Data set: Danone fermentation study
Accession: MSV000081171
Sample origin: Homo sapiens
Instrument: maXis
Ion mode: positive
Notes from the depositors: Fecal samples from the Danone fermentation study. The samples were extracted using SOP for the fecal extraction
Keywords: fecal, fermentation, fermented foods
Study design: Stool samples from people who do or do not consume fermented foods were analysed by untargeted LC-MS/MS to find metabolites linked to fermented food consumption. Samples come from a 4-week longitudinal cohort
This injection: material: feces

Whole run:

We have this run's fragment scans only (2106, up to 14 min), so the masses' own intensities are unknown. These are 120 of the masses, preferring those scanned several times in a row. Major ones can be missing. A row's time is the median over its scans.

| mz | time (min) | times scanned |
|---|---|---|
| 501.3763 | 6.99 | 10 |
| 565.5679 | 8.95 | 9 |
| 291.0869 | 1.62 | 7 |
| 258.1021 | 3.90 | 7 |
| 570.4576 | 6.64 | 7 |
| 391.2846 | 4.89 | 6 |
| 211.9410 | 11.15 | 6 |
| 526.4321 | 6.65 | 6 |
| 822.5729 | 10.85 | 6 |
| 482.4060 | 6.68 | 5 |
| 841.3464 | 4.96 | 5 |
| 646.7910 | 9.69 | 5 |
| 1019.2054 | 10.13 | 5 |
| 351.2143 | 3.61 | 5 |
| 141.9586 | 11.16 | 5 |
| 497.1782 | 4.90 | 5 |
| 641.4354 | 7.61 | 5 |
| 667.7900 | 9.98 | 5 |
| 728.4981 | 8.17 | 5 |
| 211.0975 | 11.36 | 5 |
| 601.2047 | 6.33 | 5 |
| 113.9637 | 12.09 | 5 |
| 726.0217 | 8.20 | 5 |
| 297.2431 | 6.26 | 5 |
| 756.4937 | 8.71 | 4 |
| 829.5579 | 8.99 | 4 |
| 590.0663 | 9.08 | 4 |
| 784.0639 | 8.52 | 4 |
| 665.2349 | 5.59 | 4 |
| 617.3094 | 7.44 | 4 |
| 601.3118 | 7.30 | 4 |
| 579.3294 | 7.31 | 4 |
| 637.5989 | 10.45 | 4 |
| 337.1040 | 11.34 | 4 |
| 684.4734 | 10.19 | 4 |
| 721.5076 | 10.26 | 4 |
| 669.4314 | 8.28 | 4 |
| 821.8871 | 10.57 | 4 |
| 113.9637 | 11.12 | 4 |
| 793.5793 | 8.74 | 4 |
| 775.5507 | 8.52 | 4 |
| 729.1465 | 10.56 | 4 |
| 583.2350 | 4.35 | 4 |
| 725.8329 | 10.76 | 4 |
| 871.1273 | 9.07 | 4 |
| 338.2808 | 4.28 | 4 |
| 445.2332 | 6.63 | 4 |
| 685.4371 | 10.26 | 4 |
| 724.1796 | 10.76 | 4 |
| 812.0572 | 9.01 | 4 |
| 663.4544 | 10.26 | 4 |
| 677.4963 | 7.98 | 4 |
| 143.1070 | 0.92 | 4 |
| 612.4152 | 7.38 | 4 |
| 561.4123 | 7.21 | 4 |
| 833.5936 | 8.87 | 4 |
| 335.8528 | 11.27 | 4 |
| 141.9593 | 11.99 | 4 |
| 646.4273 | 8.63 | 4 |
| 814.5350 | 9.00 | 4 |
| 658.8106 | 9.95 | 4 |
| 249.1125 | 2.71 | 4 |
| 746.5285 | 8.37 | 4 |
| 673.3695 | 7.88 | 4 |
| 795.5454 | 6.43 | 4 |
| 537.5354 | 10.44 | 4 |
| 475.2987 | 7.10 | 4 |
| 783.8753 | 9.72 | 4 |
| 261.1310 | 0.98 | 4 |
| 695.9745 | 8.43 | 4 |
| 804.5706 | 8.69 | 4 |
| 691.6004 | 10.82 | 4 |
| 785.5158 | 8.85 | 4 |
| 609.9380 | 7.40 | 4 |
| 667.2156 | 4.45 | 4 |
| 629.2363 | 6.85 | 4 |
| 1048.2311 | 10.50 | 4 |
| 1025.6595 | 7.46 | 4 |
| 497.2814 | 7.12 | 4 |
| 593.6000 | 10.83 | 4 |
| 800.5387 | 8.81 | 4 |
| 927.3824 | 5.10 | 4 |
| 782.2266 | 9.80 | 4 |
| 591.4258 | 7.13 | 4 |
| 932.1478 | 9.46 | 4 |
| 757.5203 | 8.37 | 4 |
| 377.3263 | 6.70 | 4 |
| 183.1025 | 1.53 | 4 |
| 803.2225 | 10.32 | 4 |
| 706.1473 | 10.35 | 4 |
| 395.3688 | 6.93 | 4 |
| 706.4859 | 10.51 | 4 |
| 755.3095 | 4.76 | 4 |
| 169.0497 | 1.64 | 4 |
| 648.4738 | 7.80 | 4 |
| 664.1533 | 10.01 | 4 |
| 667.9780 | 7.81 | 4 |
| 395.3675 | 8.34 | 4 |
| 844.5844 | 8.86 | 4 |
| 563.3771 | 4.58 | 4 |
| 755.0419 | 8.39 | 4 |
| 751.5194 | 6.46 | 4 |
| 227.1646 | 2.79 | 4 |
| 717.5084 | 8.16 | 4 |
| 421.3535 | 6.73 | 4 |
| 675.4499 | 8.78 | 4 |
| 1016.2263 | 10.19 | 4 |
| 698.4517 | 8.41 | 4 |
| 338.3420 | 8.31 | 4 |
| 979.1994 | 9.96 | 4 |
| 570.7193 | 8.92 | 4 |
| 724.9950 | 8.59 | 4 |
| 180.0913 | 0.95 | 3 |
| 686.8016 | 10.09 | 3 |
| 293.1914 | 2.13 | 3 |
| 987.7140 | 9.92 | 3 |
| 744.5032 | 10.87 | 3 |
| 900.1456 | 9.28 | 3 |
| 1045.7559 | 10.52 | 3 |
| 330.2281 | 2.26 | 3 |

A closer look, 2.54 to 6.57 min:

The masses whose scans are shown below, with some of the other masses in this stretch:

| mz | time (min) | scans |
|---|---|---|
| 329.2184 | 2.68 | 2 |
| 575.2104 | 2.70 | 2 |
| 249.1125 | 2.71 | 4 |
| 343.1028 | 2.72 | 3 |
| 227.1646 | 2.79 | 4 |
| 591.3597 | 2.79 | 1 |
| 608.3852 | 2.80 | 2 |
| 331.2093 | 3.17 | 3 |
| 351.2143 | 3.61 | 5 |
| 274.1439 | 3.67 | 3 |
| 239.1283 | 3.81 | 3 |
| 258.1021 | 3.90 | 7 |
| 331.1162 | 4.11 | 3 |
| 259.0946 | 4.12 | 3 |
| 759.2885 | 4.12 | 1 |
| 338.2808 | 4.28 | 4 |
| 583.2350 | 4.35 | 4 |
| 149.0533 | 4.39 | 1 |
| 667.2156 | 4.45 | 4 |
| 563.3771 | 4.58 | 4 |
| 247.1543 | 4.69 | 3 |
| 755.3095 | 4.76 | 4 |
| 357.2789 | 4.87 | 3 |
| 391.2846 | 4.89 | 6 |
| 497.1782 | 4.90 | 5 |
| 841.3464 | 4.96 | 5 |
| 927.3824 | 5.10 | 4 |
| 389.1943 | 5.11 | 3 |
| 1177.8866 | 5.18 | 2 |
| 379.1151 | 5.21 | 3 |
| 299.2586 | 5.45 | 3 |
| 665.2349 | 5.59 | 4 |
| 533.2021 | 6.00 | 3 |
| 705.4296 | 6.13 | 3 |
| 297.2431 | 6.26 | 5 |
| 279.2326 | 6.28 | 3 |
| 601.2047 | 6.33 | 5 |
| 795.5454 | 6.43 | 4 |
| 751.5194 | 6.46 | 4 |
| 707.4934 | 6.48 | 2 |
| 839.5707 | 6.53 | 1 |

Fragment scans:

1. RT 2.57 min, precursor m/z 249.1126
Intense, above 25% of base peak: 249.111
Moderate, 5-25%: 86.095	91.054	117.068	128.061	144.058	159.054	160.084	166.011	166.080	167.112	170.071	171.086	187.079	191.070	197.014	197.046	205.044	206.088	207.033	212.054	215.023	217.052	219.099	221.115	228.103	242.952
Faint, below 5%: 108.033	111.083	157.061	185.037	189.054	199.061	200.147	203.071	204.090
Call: Mass differences fit C2H6O to 203.071. Low-mass fragments fit 91.054 C7H7+.

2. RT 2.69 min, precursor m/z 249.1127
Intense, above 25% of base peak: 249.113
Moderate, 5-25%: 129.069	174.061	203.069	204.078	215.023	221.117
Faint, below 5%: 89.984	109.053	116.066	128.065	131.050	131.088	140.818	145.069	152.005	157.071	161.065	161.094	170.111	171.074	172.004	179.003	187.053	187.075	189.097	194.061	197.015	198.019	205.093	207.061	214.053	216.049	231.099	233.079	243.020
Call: Ion formula probably C14H17O4+.

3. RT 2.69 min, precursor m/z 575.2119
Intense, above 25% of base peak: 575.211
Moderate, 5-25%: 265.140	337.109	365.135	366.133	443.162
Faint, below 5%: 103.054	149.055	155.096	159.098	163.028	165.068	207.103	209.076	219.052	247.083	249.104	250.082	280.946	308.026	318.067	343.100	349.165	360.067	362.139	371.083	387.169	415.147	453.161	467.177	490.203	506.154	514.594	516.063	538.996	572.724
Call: Composition C27H36NaO12+; not identified further. A better scan would help confirm this.

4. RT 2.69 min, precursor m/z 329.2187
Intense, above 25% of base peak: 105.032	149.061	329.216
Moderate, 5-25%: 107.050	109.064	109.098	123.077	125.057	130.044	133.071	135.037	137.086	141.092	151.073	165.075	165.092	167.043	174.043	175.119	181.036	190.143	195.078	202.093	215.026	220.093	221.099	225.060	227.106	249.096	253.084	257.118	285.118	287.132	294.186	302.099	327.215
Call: Composition C15H29N4O4+; not identified further. A better scan would help confirm this.

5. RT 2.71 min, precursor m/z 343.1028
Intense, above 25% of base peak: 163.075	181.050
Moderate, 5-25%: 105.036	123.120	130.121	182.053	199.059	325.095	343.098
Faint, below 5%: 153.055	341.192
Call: Ion formula probably C15H19O9+. A better scan would help confirm this. (p = 0.81).
Peaks: m/z 153.055 C8H9O3+; m/z 163.075 C10H11O2+; m/z 181.050 C9H9O4+; m/z 199.059 C9H11O5+; m/z 343.098 precursor

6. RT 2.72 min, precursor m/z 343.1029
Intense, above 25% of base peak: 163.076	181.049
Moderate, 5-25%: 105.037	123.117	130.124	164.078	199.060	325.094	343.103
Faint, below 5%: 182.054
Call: Ion formula probably C15H19O9+. A better scan would help confirm this. (p = 0.81).
Peaks: m/z 123.117 C9H15+; m/z 181.049 C9H9O4+; m/z 199.060 C9H11O5+; m/z 343.103 precursor

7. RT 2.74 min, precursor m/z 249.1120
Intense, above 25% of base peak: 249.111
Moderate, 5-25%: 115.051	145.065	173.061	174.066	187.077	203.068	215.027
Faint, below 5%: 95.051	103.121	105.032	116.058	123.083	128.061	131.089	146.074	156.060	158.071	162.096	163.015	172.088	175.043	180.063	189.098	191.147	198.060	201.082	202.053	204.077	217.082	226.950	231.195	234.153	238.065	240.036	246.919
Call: Ion formula probably C14H17O4+.

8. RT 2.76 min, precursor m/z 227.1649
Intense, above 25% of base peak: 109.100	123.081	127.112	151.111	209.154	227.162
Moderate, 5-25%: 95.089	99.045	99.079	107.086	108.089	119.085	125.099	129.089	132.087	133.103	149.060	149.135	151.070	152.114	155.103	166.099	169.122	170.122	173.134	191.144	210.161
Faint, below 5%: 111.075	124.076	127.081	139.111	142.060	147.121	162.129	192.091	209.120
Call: C13H23O3+; most likely C13H22O3 as [M+H]+. No structure assigned. (p = 0.85).
Peaks: m/z 107.086 C8H11+; m/z 119.085 C9H11+; m/z 127.112 C8H15O+; m/z 139.111 C9H15O+ (C4H8O2 lost); m/z 151.111 C10H15O+ (C3H8O2 lost); m/z 169.122 C10H17O2+ (C3H6O lost); m/z 191.144 C13H19O+ (2 H2O lost); m/z 209.154 C13H21O2+ (H2O lost); m/z 227.162 precursor
Structure candidates for C13H22O3 [M+H]+, most likely first: 18% 6,6-dimethyl-2,5,10-undecanetrione, CC(=O)CCCC(C)(C)C(=O)CCC(C)=O; 82% something else

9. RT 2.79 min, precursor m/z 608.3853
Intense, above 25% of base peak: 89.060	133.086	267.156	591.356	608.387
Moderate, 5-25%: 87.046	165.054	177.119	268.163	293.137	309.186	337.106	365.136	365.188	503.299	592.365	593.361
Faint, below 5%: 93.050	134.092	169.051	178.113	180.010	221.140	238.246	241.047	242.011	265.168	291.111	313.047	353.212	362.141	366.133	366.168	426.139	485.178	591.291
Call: [M+NH4]+ of C26H54O14, probably HO-PEG13-OH, OCCOCCOCCOCCOCCOCCOCCOCCOCCOCCOCCOCCOCCO. (p = 0.83).
Peaks: m/z 89.060 C4H9O2+ from *CCOCCO; m/z 133.086 C6H13O3+ from *CCOCCOCCO; m/z 165.054 C9H9O3+; m/z 293.137 C16H21O5+; m/z 309.186 C21H25O2+; m/z 591.356 C26H55O14+ (NH3 lost); m/z 608.387 precursor
Structure candidates for C26H54O14 [M+NH4]+, most likely first: 83% HO-PEG13-OH, OCCOCCOCCOCCOCCOCCOCCOCCOCCOCCOCCOCCOCCO; 17% something else

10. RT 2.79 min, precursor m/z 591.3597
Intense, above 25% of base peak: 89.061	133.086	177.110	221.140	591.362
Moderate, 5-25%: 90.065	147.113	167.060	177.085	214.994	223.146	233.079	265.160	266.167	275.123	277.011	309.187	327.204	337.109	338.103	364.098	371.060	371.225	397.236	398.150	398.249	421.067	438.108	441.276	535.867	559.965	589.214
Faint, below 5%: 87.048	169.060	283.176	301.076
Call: Comes out with scan 9, and together they fit one molecule, C26H54O14, as [M+NH4]+ there and [M+H]+ here. [M+H]+ of C26H54O14, probably HO-PEG13-OH, OCCOCCOCCOCCOCCOCCOCCOCCOCCOCCOCCOCCOCCO.

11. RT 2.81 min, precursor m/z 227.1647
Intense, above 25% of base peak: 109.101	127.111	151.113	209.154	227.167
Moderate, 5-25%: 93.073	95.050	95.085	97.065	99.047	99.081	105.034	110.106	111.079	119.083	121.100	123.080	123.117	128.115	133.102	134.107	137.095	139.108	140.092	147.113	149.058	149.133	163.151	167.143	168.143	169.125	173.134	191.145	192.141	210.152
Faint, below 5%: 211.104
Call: Mass differences fit H2O to 209.154, 3 H2O to 173.134, C2H4O2 to 167.143. Candidate ion formulas, none certain: C13H23O3+ 0.94. Under C13H23O3+: fragment formulas: 209.154 C13H21O2+, 167.143 C11H19O+, 149.133 C11H17+, 127.111 C8H15O+, 123.117 C9H15+, 123.080 C8H11O+, 121.100 C9H13+, 111.079 C7H11O+, 109.101 C8H13+, 105.034 C7H5O+, 99.081 C6H11O+, 97.065 C6H9O+, 95.085 C7H11+, 95.050 C6H7O+.

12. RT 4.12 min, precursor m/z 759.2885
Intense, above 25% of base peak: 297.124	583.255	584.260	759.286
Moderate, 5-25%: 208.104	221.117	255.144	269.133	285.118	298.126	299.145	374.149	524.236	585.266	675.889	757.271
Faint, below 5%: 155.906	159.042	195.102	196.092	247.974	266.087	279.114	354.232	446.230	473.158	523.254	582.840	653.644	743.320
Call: C39H43N4O12+; most likely C39H42N4O12 as [M+H]+. No structure assigned. (p = 0.89).
Peaks: m/z 195.102 C11H15O3+; m/z 196.092 C5H14N3O5+; m/z 221.117 C13H17O3+; m/z 266.087 C9H16NO8+; m/z 279.114 C17H15N2O2+; m/z 297.124 C17H17N2O3+; m/z 299.145 C10H23N2O8+; m/z 374.149 C22H20N3O3+; m/z 583.255 C33H35N4O6+; m/z 759.286 precursor

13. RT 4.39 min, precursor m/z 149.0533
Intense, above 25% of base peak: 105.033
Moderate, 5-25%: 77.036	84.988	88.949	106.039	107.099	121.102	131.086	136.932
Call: Unassigned.

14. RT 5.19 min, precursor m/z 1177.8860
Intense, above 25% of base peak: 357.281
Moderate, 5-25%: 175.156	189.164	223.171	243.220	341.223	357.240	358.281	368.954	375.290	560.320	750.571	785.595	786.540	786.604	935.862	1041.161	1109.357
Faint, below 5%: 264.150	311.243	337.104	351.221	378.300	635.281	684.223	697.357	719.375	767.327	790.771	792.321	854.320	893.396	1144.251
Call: Ion formula probably C71H122N2O9P+.

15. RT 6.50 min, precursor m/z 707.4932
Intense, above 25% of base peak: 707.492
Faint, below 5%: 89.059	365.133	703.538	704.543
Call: Ion formula probably C35H72NaO12+. Another ion of the same compound would help confirm this.

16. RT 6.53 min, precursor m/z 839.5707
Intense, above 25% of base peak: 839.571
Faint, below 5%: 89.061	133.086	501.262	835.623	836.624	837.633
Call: Ion formula probably C41H84NaO15+. Another ion of the same compound would help confirm this.

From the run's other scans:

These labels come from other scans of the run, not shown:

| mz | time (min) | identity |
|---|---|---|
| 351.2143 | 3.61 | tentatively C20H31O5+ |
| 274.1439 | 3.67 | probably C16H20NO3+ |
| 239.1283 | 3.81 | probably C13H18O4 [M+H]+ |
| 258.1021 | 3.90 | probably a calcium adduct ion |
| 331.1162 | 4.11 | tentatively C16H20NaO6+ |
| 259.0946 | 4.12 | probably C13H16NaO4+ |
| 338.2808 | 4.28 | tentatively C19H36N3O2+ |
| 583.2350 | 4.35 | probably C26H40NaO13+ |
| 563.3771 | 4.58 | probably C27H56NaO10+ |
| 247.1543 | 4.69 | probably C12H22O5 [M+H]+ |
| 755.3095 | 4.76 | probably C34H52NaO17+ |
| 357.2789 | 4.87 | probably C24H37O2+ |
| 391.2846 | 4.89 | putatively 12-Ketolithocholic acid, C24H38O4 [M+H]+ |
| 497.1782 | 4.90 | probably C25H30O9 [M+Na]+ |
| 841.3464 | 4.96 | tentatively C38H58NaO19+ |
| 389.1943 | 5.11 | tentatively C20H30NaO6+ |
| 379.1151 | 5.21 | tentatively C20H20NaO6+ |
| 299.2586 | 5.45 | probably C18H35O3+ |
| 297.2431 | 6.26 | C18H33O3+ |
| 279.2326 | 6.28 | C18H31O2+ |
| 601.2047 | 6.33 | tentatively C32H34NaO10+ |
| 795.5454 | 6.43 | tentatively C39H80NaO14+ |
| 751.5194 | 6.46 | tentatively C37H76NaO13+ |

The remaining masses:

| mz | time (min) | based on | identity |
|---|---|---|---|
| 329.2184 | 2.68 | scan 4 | probably C15H29N4O4+ |
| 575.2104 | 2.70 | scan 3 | probably C27H36NaO12+ |
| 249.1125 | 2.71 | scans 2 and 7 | tentatively C14H17O4+ |
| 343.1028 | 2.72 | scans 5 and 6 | tentatively C15H19O9+ |
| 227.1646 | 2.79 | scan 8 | probably C13H22O3 [M+H]+ |
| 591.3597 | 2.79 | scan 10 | likely HO-PEG13-OH, C26H54O14 [M+H]+, usually a lab contaminant |
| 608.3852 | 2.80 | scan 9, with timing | probably [M+NH4]+ of the molecule that gives 591.3597 (likely HO-PEG13-OH), usually a lab contaminant |
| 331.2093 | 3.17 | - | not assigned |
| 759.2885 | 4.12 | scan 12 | probably C39H42N4O12 [M+H]+ |
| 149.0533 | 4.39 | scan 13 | not assigned |
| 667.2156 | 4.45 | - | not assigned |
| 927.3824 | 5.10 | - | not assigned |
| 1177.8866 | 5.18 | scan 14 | tentatively C71H122N2O9P+ |
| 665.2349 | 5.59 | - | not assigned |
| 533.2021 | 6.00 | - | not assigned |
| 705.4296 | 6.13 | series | probably an ethoxylated polymer, in a series with steps of C2H4O |
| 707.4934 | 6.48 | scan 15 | tentatively C35H72NaO12+ |
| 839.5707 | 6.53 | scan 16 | tentatively C41H84NaO15+ |

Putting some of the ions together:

- At 2.79 min, 2 masses probably come from one molecule, likely HO-PEG13-OH (C26H54O14), usually a lab contaminant: 591.3597 [M+H]+ and 608.3852 [M+NH4]+.